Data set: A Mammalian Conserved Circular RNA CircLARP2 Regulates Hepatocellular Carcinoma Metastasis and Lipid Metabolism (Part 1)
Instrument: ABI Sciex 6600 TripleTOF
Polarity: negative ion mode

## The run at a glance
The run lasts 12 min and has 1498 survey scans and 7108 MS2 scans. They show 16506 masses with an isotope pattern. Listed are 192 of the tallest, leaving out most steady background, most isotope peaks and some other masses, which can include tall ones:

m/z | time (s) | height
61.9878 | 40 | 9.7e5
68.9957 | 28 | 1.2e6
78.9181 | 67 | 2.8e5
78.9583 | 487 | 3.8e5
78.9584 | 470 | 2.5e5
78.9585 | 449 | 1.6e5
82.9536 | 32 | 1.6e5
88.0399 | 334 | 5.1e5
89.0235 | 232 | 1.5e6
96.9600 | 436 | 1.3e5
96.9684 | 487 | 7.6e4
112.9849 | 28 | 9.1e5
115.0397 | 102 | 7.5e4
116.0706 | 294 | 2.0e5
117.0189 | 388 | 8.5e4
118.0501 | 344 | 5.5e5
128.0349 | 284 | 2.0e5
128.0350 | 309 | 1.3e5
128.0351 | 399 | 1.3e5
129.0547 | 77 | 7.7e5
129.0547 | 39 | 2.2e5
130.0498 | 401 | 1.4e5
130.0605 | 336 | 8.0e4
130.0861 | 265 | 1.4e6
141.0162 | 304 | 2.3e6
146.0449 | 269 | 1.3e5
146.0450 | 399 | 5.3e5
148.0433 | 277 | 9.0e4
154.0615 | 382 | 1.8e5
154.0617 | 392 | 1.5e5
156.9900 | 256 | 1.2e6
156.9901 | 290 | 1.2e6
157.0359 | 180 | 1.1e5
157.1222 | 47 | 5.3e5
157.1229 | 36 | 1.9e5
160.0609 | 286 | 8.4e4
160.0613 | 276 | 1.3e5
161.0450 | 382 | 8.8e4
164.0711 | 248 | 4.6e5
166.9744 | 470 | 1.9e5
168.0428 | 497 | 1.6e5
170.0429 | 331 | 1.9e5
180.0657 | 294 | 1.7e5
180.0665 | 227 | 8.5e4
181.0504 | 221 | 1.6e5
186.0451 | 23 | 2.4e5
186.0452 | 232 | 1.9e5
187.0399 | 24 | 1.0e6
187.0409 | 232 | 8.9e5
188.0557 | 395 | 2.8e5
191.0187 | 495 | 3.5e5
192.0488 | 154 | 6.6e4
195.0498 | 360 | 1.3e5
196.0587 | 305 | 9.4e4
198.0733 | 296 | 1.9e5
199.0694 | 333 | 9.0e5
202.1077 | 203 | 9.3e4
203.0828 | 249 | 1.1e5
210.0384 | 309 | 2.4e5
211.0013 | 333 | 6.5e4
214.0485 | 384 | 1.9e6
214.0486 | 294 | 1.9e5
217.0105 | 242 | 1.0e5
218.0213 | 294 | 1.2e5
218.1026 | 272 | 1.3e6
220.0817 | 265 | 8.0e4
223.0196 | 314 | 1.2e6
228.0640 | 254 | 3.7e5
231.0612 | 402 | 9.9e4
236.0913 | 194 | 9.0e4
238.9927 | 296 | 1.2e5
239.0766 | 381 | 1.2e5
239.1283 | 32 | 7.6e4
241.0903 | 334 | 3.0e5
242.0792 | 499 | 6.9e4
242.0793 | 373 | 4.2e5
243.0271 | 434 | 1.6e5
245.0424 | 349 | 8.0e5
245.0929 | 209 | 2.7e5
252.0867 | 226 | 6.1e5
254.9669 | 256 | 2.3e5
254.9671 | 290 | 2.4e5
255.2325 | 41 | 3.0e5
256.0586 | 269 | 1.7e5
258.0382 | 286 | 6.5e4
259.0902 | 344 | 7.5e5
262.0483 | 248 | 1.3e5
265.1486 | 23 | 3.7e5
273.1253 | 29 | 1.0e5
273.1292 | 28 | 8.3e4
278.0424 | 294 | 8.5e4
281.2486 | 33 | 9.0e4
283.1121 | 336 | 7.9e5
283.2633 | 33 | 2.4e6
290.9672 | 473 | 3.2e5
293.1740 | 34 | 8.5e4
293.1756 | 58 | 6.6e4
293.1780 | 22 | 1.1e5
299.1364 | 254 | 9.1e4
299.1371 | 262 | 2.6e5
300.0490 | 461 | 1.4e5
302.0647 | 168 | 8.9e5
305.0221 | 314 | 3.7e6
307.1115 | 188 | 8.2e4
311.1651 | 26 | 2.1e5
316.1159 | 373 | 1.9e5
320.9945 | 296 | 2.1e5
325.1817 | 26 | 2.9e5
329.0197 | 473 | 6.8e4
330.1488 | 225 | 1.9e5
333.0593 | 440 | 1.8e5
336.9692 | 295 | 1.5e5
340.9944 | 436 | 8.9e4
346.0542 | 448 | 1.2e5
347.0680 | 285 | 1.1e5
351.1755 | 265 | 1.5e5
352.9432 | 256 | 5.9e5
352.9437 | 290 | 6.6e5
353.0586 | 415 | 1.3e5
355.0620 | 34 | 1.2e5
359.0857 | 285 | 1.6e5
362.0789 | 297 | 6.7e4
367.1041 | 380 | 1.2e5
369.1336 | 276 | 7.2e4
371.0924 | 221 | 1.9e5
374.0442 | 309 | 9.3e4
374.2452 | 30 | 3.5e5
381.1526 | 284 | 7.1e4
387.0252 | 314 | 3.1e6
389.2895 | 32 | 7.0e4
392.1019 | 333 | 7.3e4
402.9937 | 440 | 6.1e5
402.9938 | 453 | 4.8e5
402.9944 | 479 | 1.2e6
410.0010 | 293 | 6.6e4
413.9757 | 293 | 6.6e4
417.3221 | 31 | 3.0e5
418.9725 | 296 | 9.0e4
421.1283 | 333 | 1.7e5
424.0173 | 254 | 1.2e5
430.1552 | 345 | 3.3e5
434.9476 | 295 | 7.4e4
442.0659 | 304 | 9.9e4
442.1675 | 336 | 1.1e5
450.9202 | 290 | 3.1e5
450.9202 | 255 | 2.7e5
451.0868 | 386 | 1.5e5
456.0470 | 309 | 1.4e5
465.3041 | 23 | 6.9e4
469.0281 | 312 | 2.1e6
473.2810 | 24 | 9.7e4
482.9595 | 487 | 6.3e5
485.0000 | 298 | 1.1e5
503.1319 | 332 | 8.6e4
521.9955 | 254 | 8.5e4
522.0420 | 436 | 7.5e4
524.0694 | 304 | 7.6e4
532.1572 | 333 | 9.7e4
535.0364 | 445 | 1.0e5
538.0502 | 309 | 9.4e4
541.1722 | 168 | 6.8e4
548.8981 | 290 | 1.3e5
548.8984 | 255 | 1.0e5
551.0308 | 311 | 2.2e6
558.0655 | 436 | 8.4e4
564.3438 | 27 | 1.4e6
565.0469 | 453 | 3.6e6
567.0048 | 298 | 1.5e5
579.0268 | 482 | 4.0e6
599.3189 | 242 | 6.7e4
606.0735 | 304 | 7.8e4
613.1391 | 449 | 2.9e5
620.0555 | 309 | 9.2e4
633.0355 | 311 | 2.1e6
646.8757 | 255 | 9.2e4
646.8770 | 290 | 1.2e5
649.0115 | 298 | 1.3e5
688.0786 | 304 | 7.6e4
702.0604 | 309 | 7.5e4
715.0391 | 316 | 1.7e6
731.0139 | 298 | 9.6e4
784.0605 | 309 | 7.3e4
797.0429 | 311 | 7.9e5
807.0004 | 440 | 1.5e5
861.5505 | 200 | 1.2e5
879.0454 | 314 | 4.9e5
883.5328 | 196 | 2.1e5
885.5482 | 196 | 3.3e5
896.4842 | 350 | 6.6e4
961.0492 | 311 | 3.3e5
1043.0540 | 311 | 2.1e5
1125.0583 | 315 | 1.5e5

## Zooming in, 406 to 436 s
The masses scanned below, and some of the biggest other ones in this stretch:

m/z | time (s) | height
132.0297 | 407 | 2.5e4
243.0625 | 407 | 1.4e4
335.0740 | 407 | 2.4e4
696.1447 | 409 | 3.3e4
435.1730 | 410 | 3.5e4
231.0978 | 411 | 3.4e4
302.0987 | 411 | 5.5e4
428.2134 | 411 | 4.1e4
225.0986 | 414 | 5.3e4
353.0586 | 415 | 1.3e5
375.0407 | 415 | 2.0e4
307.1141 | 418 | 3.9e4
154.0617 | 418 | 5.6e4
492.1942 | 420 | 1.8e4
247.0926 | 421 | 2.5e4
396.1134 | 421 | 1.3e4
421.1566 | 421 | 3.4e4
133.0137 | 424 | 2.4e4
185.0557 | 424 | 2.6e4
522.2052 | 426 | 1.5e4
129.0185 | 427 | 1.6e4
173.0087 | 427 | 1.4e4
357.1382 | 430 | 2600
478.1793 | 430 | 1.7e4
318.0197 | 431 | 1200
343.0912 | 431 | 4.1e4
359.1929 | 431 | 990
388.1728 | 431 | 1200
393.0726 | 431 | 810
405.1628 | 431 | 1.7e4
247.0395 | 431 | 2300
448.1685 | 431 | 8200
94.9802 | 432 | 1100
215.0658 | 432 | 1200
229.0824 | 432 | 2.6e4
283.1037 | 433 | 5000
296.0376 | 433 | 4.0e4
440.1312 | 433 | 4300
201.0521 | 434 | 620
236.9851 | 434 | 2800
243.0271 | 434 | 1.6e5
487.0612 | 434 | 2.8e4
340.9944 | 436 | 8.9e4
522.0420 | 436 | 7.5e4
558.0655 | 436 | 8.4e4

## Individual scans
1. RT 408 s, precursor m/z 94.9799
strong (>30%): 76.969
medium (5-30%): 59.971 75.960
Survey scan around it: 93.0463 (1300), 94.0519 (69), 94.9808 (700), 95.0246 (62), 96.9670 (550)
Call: Ion formula probably CH3O3S-.
Possible structures for CH4O3S [M-H]- (probability):
  Methanesulfonic acid, CS(=O)(=O)O 0.05
  C=S(=O)(O)O 0.05
  something else 0.90

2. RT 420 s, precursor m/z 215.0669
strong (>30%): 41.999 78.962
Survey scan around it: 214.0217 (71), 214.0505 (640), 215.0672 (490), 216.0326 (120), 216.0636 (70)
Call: Ion formula probably C8H11N2O5-. This ion alone may not settle the call.

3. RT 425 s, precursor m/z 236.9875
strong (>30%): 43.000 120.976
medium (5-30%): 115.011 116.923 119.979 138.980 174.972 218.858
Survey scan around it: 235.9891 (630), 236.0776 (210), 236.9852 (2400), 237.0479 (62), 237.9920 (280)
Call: Likely inorganic or metal-containing ion.

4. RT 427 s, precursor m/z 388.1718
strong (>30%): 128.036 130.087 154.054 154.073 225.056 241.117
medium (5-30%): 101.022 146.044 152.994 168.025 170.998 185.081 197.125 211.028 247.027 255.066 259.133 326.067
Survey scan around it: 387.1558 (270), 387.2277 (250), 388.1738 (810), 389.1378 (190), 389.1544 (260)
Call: Ion formula probably C16H26N3O8-.
Possible structures for C16H27N3O8 [M-H]- (probability):
  CC(C)CC(NC(=O)CCC(NC(=O)CCC(N)C(=O)O)C(=O)O)C(=O)O (in silico) 0.09
  CC(C)CC(NC(=O)CCC(N)C(=O)O)C(=O)NC(CCC(=O)O)C(=O)O 0.05
  something else 0.86

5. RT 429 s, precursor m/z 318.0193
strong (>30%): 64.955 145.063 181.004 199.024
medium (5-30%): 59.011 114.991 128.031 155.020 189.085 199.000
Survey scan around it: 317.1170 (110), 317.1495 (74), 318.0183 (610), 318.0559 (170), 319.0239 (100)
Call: Ion formula C8H13N3NaO5S2-; adduct and structure open. Class: Carboxylic acids and derivatives. This ion alone may not settle the call.

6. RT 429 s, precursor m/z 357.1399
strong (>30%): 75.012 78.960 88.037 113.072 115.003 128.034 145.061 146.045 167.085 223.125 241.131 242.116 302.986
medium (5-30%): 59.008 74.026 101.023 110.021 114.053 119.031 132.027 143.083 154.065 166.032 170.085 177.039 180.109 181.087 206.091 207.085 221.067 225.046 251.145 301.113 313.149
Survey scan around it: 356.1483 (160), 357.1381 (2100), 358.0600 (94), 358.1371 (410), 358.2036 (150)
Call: Mass differences fit CO2 to 313.149. Low-mass fragments fit 115.003 C4H3O4-, 113.072 C5H9N2O-, 74.026 C2H4NO2-.

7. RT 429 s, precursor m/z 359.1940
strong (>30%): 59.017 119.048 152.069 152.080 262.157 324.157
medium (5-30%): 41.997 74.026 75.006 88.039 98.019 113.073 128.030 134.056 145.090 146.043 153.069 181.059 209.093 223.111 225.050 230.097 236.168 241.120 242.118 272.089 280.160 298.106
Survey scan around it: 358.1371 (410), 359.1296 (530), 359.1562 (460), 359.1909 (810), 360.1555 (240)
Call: Mass differences fit H2O + NH3 to 324.157. Low-mass fragments fit 113.073 C5H9N2O-, 74.026 C2H4NO2-. The spectrum may be mixed.

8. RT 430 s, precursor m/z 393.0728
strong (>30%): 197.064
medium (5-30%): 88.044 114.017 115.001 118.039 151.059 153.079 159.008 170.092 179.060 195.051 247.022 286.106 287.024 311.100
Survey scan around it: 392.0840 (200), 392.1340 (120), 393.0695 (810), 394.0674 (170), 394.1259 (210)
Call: Tentative formulas, best first: C18H15F2N2O4S-, score 0.11.

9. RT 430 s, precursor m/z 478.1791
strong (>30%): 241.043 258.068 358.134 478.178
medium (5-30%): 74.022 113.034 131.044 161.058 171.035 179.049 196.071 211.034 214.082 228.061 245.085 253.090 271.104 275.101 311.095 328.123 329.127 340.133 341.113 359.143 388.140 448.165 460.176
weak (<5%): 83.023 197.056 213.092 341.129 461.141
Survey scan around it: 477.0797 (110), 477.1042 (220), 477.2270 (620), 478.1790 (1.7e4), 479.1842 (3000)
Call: Likely formula C17H29N5O11 ([M-H]-, ion C17H28N5O11-).

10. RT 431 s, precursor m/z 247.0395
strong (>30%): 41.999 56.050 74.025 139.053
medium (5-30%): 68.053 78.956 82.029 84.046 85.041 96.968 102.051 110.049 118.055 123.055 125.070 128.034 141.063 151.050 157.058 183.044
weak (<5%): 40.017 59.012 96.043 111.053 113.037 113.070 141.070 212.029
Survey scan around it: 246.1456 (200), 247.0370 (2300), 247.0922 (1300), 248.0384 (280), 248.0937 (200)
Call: Fragments: 139.053 C6H7N2O2-, 128.034 C5H6NO3-, 84.046 C4H6NO-, 74.025 C2H4NO2-, 56.050 C3H6N-, 41.999 CNO-. Likely formula C8H12N2O5S ([M-H]-, ion C8H11N2O5S-). Class: Carboxylic acids and derivatives.

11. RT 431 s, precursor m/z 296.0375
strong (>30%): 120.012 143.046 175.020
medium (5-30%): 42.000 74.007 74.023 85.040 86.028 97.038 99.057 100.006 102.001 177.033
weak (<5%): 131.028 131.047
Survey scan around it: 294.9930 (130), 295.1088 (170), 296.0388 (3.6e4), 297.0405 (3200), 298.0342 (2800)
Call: C8H15N3O5S2, [M-H]-: Cystinylglycine or an isomer (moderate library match). NC(CSSCC(N)C(=O)NCC(=O)O)C(=O)O. Compound class: Organic acids and derivatives / Carboxylic acids and derivatives.

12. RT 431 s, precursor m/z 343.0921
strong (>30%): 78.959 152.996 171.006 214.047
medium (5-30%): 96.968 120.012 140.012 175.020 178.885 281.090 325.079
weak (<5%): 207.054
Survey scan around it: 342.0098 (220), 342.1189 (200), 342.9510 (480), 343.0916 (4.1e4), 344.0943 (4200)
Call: Likely formula C10H21N2O9P ([M-H]-, ion C10H20N2O9P-). Class: Carboxylic acids and derivatives.
Possible structures for C10H21N2O9P [M-H]- (probability):
  NC(CCC(=O)NCCOP(=O)(O)OCC(O)CO)C(=O)O (in silico) 0.20
  NC(=O)CCC(NCCOP(=O)(O)OCC(O)CO)C(=O)O (in silico) 0.03
  something else 0.77

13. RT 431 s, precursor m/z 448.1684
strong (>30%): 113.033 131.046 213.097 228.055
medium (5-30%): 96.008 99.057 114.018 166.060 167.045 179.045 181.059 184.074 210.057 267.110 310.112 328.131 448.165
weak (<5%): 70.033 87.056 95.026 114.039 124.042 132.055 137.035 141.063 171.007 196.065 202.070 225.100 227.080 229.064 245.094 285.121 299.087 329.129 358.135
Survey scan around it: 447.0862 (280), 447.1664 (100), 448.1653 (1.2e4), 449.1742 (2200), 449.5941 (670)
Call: Comes out with scan 9, which has this ion among its fragments, so it may be a piece broken off in the ion source. Going by this scan only: Likely formula C16H27N5O10 ([M-H]-, ion C16H26N5O10-).

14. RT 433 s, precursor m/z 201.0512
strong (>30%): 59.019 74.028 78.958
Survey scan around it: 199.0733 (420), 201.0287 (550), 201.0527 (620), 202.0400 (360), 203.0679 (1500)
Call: Ion formula C7H9N2O5-; adduct and structure open. This ion alone may not settle the call. Some main peaks are unassigned, so the spectrum may be mixed. The spectrum may be mixed.

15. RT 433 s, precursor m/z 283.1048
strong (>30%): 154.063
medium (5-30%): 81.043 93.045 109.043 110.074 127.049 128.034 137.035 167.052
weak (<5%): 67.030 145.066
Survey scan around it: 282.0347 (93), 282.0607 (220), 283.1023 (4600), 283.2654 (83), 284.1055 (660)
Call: Likely formula C11H16N4O5 ([M-H]-, ion C11H15N4O5-). Class: Carboxylic acids and derivatives.
Possible structures for C11H16N4O5 [M-H]- (probability):
  gamma-Glu-His, NC(CCC(=O)NC(Cc1cnc[nH]1)C(=O)O)C(=O)O 0.50
  something else 0.50

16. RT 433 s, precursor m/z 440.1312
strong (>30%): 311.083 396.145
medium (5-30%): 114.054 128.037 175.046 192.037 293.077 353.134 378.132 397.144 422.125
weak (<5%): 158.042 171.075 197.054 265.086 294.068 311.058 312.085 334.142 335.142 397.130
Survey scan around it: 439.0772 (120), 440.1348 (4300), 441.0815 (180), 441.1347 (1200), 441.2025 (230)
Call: Level 3: C19H19N7O6 | [M-H]- | folic acid or isomer | N=c1nc(O)c2nc(CNc3ccc(C(=O)NC(CCC(=O)O)C(=O)O)cc3)cnc2[nH]1. Belongs to Organic acids and derivatives > Carboxylic acids and derivatives.

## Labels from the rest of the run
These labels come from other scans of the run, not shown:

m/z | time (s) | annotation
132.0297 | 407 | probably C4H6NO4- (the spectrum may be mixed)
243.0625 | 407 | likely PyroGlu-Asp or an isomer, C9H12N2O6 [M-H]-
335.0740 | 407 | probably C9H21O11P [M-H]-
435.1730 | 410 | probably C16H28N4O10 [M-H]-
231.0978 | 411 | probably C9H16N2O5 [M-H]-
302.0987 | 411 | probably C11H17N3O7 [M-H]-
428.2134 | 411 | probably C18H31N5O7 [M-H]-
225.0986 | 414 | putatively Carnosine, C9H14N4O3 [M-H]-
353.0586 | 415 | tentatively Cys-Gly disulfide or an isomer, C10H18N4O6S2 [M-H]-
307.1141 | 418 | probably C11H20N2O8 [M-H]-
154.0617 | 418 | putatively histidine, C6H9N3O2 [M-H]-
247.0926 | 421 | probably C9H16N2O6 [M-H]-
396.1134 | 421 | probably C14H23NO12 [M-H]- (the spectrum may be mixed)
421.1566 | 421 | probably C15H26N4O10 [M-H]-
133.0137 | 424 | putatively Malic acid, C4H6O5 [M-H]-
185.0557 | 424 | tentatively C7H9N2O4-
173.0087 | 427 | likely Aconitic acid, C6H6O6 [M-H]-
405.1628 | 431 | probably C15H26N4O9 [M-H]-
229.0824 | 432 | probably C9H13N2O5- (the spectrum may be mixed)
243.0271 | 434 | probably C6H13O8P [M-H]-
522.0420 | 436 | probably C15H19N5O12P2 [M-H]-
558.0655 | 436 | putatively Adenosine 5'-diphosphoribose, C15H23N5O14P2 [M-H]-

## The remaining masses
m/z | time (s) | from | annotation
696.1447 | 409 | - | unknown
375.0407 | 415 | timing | probably [M+Na-2H]- of the molecule that gives 353.0586 (tentatively Cys-Gly disulfide or an isomer)
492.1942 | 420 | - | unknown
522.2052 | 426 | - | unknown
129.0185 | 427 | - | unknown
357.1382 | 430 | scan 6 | unknown
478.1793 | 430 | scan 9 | probably C17H29N5O11 [M-H]-
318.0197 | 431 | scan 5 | probably C8H13N3NaO5S2-
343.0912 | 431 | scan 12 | probably C10H21N2O9P [M-H]-
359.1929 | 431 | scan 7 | unknown
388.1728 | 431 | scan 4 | tentatively C16H26N3O8-
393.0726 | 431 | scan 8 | unknown
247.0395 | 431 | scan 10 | probably C8H12N2O5S [M-H]-
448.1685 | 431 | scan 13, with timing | C16H26N5O10-, probably an in-source fragment of the molecule that gives 478.1793 (C17H29N5O11)
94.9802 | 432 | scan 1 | tentatively CH3O3S-
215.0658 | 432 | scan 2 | tentatively C8H11N2O5-
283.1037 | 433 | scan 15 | probably C11H16N4O5 [M-H]-
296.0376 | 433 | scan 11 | tentatively Cystinylglycine or an isomer, C8H15N3O5S2 [M-H]-
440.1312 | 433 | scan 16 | tentatively folic acid or an isomer, C19H19N7O6 [M-H]-
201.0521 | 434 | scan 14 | probably C7H9N2O5- (the spectrum may be mixed)
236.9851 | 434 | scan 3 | probably an inorganic or metal-containing ion
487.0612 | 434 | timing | probably [2M-H]- of the molecule that gives 243.0271 (C6H13O8P)
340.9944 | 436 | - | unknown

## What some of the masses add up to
- At 415 s, 2 masses probably come from one molecule, tentatively Cys-Gly disulfide or an isomer (C10H18N4O6S2): 353.0586 [M-H]- and 375.0407 [M+Na-2H]-.
- At 430 s, 2 masses probably come from one molecule, C17H29N5O11: 478.1793 [M-H]- and 448.1685 fragment.
- At 434 s, 2 masses probably come from one molecule, C6H13O8P: 243.0271 [M-H]- and 487.0612 [2M-H]-.